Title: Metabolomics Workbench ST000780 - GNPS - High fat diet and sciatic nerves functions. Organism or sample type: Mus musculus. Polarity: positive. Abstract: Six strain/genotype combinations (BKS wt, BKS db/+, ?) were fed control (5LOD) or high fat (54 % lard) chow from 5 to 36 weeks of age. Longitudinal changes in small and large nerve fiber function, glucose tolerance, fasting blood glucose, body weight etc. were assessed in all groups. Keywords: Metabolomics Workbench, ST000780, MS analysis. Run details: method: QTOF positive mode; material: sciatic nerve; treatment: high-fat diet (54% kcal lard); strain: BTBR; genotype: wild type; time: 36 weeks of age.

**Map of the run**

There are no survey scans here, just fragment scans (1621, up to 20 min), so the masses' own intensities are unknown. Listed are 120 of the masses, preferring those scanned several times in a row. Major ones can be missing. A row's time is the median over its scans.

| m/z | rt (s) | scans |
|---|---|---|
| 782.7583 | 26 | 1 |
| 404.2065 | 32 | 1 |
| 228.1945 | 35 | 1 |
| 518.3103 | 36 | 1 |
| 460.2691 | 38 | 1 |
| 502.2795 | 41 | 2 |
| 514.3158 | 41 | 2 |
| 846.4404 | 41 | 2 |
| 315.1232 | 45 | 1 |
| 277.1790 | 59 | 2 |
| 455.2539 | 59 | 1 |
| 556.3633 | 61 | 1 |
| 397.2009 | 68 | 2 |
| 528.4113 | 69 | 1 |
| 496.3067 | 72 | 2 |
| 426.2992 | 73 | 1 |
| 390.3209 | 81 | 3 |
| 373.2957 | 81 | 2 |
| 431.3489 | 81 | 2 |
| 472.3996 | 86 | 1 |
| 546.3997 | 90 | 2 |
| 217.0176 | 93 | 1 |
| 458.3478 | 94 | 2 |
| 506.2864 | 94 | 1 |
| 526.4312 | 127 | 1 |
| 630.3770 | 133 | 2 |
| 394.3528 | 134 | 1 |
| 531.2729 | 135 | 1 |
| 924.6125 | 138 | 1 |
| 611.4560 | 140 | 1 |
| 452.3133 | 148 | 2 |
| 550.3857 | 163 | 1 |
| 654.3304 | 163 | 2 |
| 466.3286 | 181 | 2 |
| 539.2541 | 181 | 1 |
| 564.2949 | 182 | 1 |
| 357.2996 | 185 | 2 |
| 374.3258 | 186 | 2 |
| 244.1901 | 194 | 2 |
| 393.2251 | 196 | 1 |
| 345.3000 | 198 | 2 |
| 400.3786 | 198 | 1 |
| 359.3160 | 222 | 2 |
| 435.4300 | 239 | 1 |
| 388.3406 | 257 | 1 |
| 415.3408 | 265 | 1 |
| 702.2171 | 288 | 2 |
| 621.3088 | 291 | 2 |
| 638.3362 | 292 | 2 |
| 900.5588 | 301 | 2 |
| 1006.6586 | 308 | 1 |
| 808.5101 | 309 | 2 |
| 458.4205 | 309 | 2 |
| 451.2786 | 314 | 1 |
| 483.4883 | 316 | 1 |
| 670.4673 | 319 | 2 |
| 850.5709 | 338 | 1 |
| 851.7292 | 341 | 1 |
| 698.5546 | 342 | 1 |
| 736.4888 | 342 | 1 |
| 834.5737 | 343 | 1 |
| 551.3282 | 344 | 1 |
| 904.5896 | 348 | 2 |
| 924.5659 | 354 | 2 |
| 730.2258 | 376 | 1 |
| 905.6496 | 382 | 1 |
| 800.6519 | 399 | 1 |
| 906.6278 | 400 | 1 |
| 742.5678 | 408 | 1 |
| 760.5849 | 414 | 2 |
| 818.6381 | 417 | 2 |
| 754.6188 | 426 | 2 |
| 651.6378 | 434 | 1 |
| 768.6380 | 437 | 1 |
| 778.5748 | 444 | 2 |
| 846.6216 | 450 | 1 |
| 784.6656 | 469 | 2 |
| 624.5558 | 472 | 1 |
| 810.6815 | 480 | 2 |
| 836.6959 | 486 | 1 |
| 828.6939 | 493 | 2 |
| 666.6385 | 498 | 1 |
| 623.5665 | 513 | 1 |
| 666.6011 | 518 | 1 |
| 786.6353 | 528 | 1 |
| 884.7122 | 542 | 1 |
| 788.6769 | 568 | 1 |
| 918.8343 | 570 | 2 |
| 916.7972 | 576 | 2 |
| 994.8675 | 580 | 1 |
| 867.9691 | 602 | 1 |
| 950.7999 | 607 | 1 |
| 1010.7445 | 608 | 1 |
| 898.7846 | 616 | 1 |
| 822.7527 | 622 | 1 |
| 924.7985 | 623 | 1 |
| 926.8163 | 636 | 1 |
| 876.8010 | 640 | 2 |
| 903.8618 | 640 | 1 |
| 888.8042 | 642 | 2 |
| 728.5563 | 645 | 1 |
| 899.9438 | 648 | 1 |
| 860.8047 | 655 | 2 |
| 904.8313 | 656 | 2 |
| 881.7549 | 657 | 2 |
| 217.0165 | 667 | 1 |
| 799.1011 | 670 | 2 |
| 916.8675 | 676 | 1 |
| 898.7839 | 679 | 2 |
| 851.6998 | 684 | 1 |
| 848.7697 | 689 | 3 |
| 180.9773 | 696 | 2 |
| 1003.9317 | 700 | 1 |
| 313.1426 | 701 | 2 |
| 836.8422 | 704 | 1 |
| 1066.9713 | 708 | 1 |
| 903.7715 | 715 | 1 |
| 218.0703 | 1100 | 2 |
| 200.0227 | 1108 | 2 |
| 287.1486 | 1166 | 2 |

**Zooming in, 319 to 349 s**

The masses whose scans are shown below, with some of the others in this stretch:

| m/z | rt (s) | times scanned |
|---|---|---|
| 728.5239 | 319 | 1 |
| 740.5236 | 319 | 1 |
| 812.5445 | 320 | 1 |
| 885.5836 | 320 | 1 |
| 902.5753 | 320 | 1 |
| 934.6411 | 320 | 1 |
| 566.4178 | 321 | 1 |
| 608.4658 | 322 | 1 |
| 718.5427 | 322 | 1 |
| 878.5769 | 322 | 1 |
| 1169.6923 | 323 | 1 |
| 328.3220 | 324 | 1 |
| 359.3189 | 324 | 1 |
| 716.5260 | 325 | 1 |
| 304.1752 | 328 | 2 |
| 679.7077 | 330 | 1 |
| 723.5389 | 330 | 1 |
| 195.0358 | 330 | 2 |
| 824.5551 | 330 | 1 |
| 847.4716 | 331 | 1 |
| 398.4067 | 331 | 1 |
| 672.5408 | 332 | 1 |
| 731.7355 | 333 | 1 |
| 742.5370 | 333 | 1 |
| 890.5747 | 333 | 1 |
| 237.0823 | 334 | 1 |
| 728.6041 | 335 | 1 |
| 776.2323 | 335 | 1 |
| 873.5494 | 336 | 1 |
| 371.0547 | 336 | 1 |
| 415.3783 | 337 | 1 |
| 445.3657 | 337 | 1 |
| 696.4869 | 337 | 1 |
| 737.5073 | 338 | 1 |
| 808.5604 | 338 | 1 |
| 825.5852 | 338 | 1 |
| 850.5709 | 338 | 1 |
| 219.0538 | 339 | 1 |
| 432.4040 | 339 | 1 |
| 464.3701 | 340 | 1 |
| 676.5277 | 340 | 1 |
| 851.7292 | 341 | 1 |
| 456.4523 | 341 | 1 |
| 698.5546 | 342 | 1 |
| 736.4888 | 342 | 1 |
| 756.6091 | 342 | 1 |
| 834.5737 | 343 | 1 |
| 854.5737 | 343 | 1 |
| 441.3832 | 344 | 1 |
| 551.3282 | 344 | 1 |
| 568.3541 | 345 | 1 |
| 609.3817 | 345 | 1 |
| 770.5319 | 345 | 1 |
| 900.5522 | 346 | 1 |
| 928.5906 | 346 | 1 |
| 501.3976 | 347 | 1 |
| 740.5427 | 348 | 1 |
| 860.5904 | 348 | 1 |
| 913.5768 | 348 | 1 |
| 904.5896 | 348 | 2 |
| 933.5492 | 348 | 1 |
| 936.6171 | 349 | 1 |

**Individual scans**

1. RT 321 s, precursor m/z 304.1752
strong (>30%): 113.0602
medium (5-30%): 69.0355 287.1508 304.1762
Tentatively C=C(C)C(=O)OCCOCCOCCOC(=O)C(=C)C or a related isomer (C14H22O6, [M+NH4]+). Confidence 0.52. Class: Carboxylic acids and derivatives.
Candidates for C14H22O6 [M+NH4]+, with the chance of each:
0.47 C=C(C)C(=O)OCCOCCOCCOC(=O)C(=C)C
0.53 something else
Peak formulas, by exact mass:
304.1762 C14H26NO6+ precursor
287.1508 C14H23O6+ loss of NH3
113.0602 C6H9O2+

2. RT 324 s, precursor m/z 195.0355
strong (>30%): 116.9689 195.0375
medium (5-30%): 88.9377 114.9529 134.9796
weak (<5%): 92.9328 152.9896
Reads as inorganic or metal-containing ion. Confidence 0.80.

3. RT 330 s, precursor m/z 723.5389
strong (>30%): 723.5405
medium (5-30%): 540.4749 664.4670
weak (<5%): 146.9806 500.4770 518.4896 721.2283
A weak lead: SM 34:2;O2, C39H77N2O6P, [M+Na]+. Confidence 0.55.
Peak formulas, by exact mass:
723.5405 C39H77N2NaO6P+ precursor
664.4670 C36H68NNaO6P+ loss of C3H9N

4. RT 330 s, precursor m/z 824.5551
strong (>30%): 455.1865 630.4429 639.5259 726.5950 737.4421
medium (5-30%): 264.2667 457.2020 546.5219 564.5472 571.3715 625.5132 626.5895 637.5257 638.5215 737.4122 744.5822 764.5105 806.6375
Tentative composition C42H82NO12S+. This scan alone may not settle the call.

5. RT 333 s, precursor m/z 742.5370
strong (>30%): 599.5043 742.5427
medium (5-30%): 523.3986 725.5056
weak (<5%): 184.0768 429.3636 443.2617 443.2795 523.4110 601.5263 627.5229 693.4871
C41H77NO8P+; most likely C41H73O8P as [M+NH4]+. No structure assigned. Confidence 0.86. Class: Glycerophospholipids.
Candidates for C41H73O8P [M+NH4]+, with the chance of each:
0.52 CCCCCC=CCC=CCC=CCC=CCCCC(=O)OC(COC(=O)CCCCCCCCCCCCCCC)COP(=O)(O)OCC
0.03 CCCCCC=CCC=CCC=CCC=CCCCC(=O)OCC(COP(=O)(O)OCC)OC(=O)CCCCCCCCCCCCCCC (in silico)
0.45 something else
Peak formulas, by exact mass:
742.5427 C41H77NO8P+ precursor
693.4871 C40H70O7P+
599.5043 C39H67O4+

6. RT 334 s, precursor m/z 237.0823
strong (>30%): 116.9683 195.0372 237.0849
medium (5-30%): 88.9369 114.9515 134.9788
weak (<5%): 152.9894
Reads as inorganic or metal-containing ion. Confidence 0.93.

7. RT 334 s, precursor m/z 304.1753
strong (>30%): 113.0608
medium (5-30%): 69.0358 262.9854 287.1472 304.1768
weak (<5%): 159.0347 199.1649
Tentative composition C14H26NO6+. This spectrum alone may not be enough to confirm it. Confidence 0.68.
Candidates for C14H22O6 [M+NH4]+, with the chance of each:
0.38 C=C(C)C(=O)OCCOCCOCCOC(=O)C(=C)C
0.62 something else
Peak formulas, by exact mass:
304.1768 C14H26NO6+ precursor
113.0608 C6H9O2+

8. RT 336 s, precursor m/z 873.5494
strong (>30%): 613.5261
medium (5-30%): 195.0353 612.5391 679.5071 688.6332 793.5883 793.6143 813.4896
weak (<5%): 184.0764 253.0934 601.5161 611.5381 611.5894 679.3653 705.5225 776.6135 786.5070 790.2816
The ion is C46H82O13P+.

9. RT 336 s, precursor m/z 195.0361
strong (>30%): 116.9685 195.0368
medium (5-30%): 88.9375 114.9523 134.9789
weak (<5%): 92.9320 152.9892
Reads as inorganic or metal-containing ion. Confidence 0.80.

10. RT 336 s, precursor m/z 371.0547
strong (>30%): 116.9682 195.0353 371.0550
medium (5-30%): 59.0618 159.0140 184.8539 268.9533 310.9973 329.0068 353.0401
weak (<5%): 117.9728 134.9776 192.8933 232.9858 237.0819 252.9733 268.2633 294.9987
Reads as metal adduct ion. Confidence 0.78.

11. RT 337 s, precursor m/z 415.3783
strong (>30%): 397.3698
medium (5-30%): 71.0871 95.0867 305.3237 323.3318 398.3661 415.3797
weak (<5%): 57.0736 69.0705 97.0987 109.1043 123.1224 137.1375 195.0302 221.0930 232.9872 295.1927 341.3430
A weak lead: MG 22:0, C25H50O4, [M+H]+. This scan alone may not settle the call. Confidence 0.54.
Peak formulas, by exact mass:
415.3797 C25H51O4+ precursor
397.3698 C25H49O3+ loss of H2O
341.3430 C22H45O2+ loss of C3H6O2
323.3318 C22H43O+ loss of C3H8O3
95.0867 C7H11+

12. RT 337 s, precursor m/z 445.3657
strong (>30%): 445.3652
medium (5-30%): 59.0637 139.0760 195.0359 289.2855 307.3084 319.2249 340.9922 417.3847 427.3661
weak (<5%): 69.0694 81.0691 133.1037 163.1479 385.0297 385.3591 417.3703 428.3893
Tentative composition C29H49O3+. This scan alone may not settle the call.

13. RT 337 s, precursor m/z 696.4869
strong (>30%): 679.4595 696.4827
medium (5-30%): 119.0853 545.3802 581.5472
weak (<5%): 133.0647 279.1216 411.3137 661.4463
Neutral losses: NH3 to 679.4595. Low-mass fragments fit 119.0853 C9H11+.

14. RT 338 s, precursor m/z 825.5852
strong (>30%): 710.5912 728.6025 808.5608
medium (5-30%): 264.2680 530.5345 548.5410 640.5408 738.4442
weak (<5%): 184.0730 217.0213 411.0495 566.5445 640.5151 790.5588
The ion is C42H85N2O11S+. Confidence 0.92. Class: Sphingolipids.
Peak formulas, by exact mass:
808.5608 C42H82NO11S+ loss of NH3
728.6025 C42H82NO8+ loss of H3NO3S
548.5410 C36H70NO2+
264.2680 C18H34N+

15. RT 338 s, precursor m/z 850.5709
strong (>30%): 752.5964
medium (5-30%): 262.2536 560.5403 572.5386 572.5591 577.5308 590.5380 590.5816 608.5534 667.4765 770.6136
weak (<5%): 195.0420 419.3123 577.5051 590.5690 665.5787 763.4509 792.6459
The ion is C44H84NO12S+.

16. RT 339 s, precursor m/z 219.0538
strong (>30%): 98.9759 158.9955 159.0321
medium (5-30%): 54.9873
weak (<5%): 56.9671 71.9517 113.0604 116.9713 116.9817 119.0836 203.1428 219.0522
Reads as metal adduct ion. Confidence 0.60.

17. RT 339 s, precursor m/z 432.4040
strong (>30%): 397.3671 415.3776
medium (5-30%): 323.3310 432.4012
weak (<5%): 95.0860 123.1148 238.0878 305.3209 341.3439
Comes out with scan 11, and together they fit one molecule, C25H50O4, as [M+H]+ there and [M+NH4]+ here. A weak lead: MG 22:0, C25H50O4, [M+NH4]+. Confidence 0.66.
Peak formulas, by exact mass:
432.4012 C25H54NO4+ precursor
415.3776 C25H51O4+ loss of NH3
397.3671 C25H49O3+ loss of H2O + NH3
341.3439 C22H45O2+ loss of C3H9NO2
323.3310 C22H43O+

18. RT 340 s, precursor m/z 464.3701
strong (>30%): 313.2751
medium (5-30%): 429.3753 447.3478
Tentative composition C28H50NO4+. Confidence 0.90.
Peak formulas, by exact mass:
447.3478 C28H47O4+ loss of NH3
313.2751 C19H37O3+

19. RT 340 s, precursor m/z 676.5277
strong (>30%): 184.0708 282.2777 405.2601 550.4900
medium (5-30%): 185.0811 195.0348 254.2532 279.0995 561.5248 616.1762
A weak lead: PC O-29:1, C37H74NO7P, [M+H]+. This scan alone may not settle the call. Confidence 0.64.
Peak formulas, by exact mass:
282.2777 C18H36NO+
279.0995 C11H20O6P+
185.0811 C9H13O4+

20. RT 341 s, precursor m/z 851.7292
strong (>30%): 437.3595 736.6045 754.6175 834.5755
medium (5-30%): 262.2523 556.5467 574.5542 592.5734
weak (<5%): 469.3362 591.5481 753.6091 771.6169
Comes out with scan 11, and together they fit one molecule, C25H50O4, as [M+H]+ there and [2M+Na]+ here. The ion is then C50H100NaO8+.

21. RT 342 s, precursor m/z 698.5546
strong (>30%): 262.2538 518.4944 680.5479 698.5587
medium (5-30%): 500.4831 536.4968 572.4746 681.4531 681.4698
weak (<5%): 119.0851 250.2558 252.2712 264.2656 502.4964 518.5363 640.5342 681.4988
A weak lead: HexCer 34:2;O2, C40H75NO8, [M+H]+. Confidence 0.52.
Peak formulas, by exact mass:
698.5587 C40H76NO8+ precursor
680.5479 C40H74NO7+ loss of H2O
518.4944 C34H64NO2+
500.4831 C34H62NO+
262.2538 C18H32N+

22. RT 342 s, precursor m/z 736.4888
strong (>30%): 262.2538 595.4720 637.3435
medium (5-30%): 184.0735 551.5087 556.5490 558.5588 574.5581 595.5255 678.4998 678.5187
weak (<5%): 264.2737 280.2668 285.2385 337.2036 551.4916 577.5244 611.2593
The ion is C41H71NO8P+. Confidence 0.91. Class: Glycerophospholipids.
Peak formulas, by exact mass:
595.4720 C39H63O4+
556.5490 C38H70NO+
262.2538 C18H32N+
184.0735 C5H15NO4P+

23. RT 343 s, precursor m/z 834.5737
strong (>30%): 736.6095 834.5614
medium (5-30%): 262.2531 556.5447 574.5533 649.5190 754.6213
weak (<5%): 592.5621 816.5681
Likely the lipid SHexCer 38:2;O2 (C44H83NO11S, [M+H]+). Confidence 0.75.
Peak formulas, by exact mass:
754.6213 C44H84NO8+ loss of SO3
736.6095 C44H82NO7+ loss of H2O4S
574.5533 C38H72NO2+
556.5447 C38H70NO+
262.2531 C18H32N+

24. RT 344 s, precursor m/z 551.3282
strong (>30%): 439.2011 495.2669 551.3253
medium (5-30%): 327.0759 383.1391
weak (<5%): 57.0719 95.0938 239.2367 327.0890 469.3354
C34H48O4P+; most likely C34H47O4P as [M+H]+. No structure assigned. Confidence 0.82. Class: Organic phosphoric acids and derivatives. This scan alone may not settle the call.
Candidates for C34H47O4P [M+H]+, with the chance of each:
0.44 bis(2,4-ditert-butylphenyl) phenyl phosphate, CC(C)(C)c1ccc(OP(=O)(Oc2ccccc2)Oc2ccc(C(C)(C)C)cc2C(C)(C)C)c(C(C)(C)C)c1
0.56 something else
Peak formulas, by exact mass:
551.3253 C34H48O4P+ precursor
495.2669 C30H40O4P+ loss of C4H8
439.2011 C26H32O4P+
383.1391 C22H24O4P+

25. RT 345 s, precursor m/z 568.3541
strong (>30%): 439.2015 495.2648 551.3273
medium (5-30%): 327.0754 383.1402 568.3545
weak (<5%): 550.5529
Comes out with scan 24, and the two masses fit one molecule, C34H47O4P, as [M+H]+ there and [M+NH4]+ here. The ion is then C34H51NO4P+.
Candidates for C34H47O4P [M+NH4]+, with the chance of each:
0.22 bis(2,4-ditert-butylphenyl) phenyl phosphate, CC(C)(C)c1ccc(OP(=O)(Oc2ccccc2)Oc2ccc(C(C)(C)C)cc2C(C)(C)C)c(C(C)(C)C)c1
0.12 CC(C)(C)c1ccc(OP(=O)(Oc2ccc(C(C)(C)C)cc2)Oc2ccc(C(C)(C)C)cc2C(C)(C)C)cc1 (in silico)
0.66 something else
Peak formulas, by exact mass:
568.3545 C34H51NO4P+ precursor
551.3273 C34H48O4P+ loss of NH3
495.2648 C30H40O4P+ loss of C4H11N
439.2015 C26H32O4P+
383.1402 C22H24O4P+

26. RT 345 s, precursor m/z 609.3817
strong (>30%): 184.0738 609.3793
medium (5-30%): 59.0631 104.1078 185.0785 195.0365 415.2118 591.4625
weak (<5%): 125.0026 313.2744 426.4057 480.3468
Tentative composition C36H54N2O4P+. This ion alone may not settle the call. Confidence 0.88.
Peak formulas, by exact mass:
609.3793 C36H54N2O4P+ precursor
184.0738 C5H15NO4P+
104.1078 C5H14NO+

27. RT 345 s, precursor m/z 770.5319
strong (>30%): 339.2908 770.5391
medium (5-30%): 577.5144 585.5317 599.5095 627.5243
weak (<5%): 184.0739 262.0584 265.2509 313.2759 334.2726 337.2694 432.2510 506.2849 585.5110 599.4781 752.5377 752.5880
A weak lead: PS O-36:4, C42H76NO9P, [M+H]+. Confidence 0.54.
Peak formulas, by exact mass:
770.5391 C42H77NO9P+ precursor
599.4781 C35H68O5P+
585.5110 C35H69O6+
506.2849 C24H45NO8P+
432.2510 C21H39NO6P+
339.2908 C21H39O3+

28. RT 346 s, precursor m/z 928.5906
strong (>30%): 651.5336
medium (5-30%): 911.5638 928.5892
A weak lead: PI 40:6, C49H83O13P, [M+NH4]+. Confidence 0.58.
Peak formulas, by exact mass:
928.5892 C49H87NO13P+ precursor
911.5638 C49H84O13P+ loss of NH3

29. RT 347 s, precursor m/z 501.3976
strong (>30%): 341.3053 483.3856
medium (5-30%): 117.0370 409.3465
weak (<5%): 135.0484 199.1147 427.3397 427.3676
Formula candidates: C29H57O4S+ 0.49.

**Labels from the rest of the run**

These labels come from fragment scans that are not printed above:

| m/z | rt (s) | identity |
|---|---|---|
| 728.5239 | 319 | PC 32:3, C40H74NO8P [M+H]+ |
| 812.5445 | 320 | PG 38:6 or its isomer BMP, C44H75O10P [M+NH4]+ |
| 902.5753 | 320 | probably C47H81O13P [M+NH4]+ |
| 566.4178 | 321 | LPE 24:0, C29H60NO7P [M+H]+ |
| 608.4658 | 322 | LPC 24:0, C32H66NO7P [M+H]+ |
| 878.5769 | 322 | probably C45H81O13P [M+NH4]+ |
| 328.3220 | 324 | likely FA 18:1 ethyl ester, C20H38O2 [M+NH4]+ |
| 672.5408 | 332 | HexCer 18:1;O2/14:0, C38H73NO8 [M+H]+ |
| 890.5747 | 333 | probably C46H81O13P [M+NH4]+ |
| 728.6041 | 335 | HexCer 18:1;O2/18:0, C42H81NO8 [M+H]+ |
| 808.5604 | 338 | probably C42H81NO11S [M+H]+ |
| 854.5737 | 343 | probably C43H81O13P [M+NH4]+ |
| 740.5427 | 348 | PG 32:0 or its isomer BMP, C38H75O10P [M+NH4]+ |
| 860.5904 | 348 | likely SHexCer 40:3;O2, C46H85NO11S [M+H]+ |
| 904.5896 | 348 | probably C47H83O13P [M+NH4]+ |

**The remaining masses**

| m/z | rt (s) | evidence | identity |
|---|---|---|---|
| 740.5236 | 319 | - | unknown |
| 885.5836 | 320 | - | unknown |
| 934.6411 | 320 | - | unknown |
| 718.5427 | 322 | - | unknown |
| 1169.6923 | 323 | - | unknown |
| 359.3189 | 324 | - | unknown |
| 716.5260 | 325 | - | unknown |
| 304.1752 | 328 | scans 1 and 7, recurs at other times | tentatively C=C(C)C(=O)OCCOCCOCCOC(=O)C(=C)C or an isomer, C14H22O6 [M+NH4]+, usually a lab contaminant (perhaps background, or a peak's tail) |
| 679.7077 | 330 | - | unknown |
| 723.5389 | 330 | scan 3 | tentatively SM 34:2;O2, C39H77N2O6P [M+Na]+ |
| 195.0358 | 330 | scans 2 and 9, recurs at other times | probably an inorganic or metal-containing ion (perhaps background, or a peak's tail) |
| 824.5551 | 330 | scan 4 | tentatively C42H82NO12S+ |
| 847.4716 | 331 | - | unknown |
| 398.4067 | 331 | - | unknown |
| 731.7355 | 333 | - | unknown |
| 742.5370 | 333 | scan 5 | probably C41H73O8P [M+NH4]+ |
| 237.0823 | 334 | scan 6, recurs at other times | probably an inorganic or metal-containing ion (perhaps background, or a peak's tail) |
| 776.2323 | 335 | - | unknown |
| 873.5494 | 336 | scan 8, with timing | probably [M+H]+ of the molecule that gives 890.5747 (C46H81O13P) |
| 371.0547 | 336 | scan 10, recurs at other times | probably a metal adduct ion (perhaps background, or a peak's tail) |
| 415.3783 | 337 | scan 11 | tentatively MG 22:0, C25H50O4 [M+H]+ |
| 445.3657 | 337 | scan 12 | tentatively C29H49O3+ |
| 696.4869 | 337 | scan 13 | unknown |
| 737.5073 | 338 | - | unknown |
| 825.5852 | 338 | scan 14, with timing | probably [M+NH4]+ of the molecule that gives 808.5604 (C42H81NO11S) |
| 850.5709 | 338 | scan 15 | probably C44H84NO12S+ |
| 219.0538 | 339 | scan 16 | probably a metal adduct ion |
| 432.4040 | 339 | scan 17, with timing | probably [M+NH4]+ of the molecule that gives 415.3783 (tentatively MG 22:0) |
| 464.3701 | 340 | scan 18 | tentatively C28H50NO4+ |
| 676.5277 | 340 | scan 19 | tentatively PC O-29:1, C37H74NO7P [M+H]+ |
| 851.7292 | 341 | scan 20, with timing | probably [2M+Na]+ of the molecule that gives 415.3783 (tentatively MG 22:0) |
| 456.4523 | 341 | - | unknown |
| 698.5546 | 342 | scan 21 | tentatively HexCer 34:2;O2, C40H75NO8 [M+H]+ |
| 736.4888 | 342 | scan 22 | C41H71NO8P+ |
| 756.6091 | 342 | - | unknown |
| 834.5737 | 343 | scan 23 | likely SHexCer 38:2;O2, C44H83NO11S [M+H]+ |
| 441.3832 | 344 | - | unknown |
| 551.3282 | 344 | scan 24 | probably C34H47O4P [M+H]+ |
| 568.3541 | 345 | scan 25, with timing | probably [M+NH4]+ of the molecule that gives 551.3282 (C34H47O4P) |
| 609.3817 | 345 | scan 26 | tentatively C36H54N2O4P+ |
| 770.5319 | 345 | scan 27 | tentatively PS O-36:4, C42H76NO9P [M+H]+ |
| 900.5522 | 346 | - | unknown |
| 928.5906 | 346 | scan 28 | tentatively PI 40:6, C49H83O13P [M+NH4]+ |
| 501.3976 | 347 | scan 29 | unknown |
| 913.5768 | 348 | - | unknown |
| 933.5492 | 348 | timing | probably [M+Na]+ of the molecule that gives 928.5906 (tentatively PI 40:6) |
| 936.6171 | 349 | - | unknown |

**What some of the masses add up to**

- At 333 s, 2 masses probably come from one molecule, C46H81O13P: 890.5747 [M+NH4]+ and 873.5494 [M+H]+.
- At 337 s, 3 masses probably come from one molecule, tentatively MG 22:0 (C25H50O4): 415.3783 [M+H]+, 432.4040 [M+NH4]+ and 851.7292 [2M+Na]+.
- At 338 s, 2 masses probably come from one molecule, C42H81NO11S: 808.5604 [M+H]+ and 825.5852 [M+NH4]+.
- At 344 s, 2 masses probably come from one molecule, C34H47O4P: 551.3282 [M+H]+ and 568.3541 [M+NH4]+.
- At 346 s, 2 masses probably come from one molecule, tentatively PI 40:6 (C49H83O13P): 928.5906 [M+NH4]+ and 933.5492 [M+Na]+.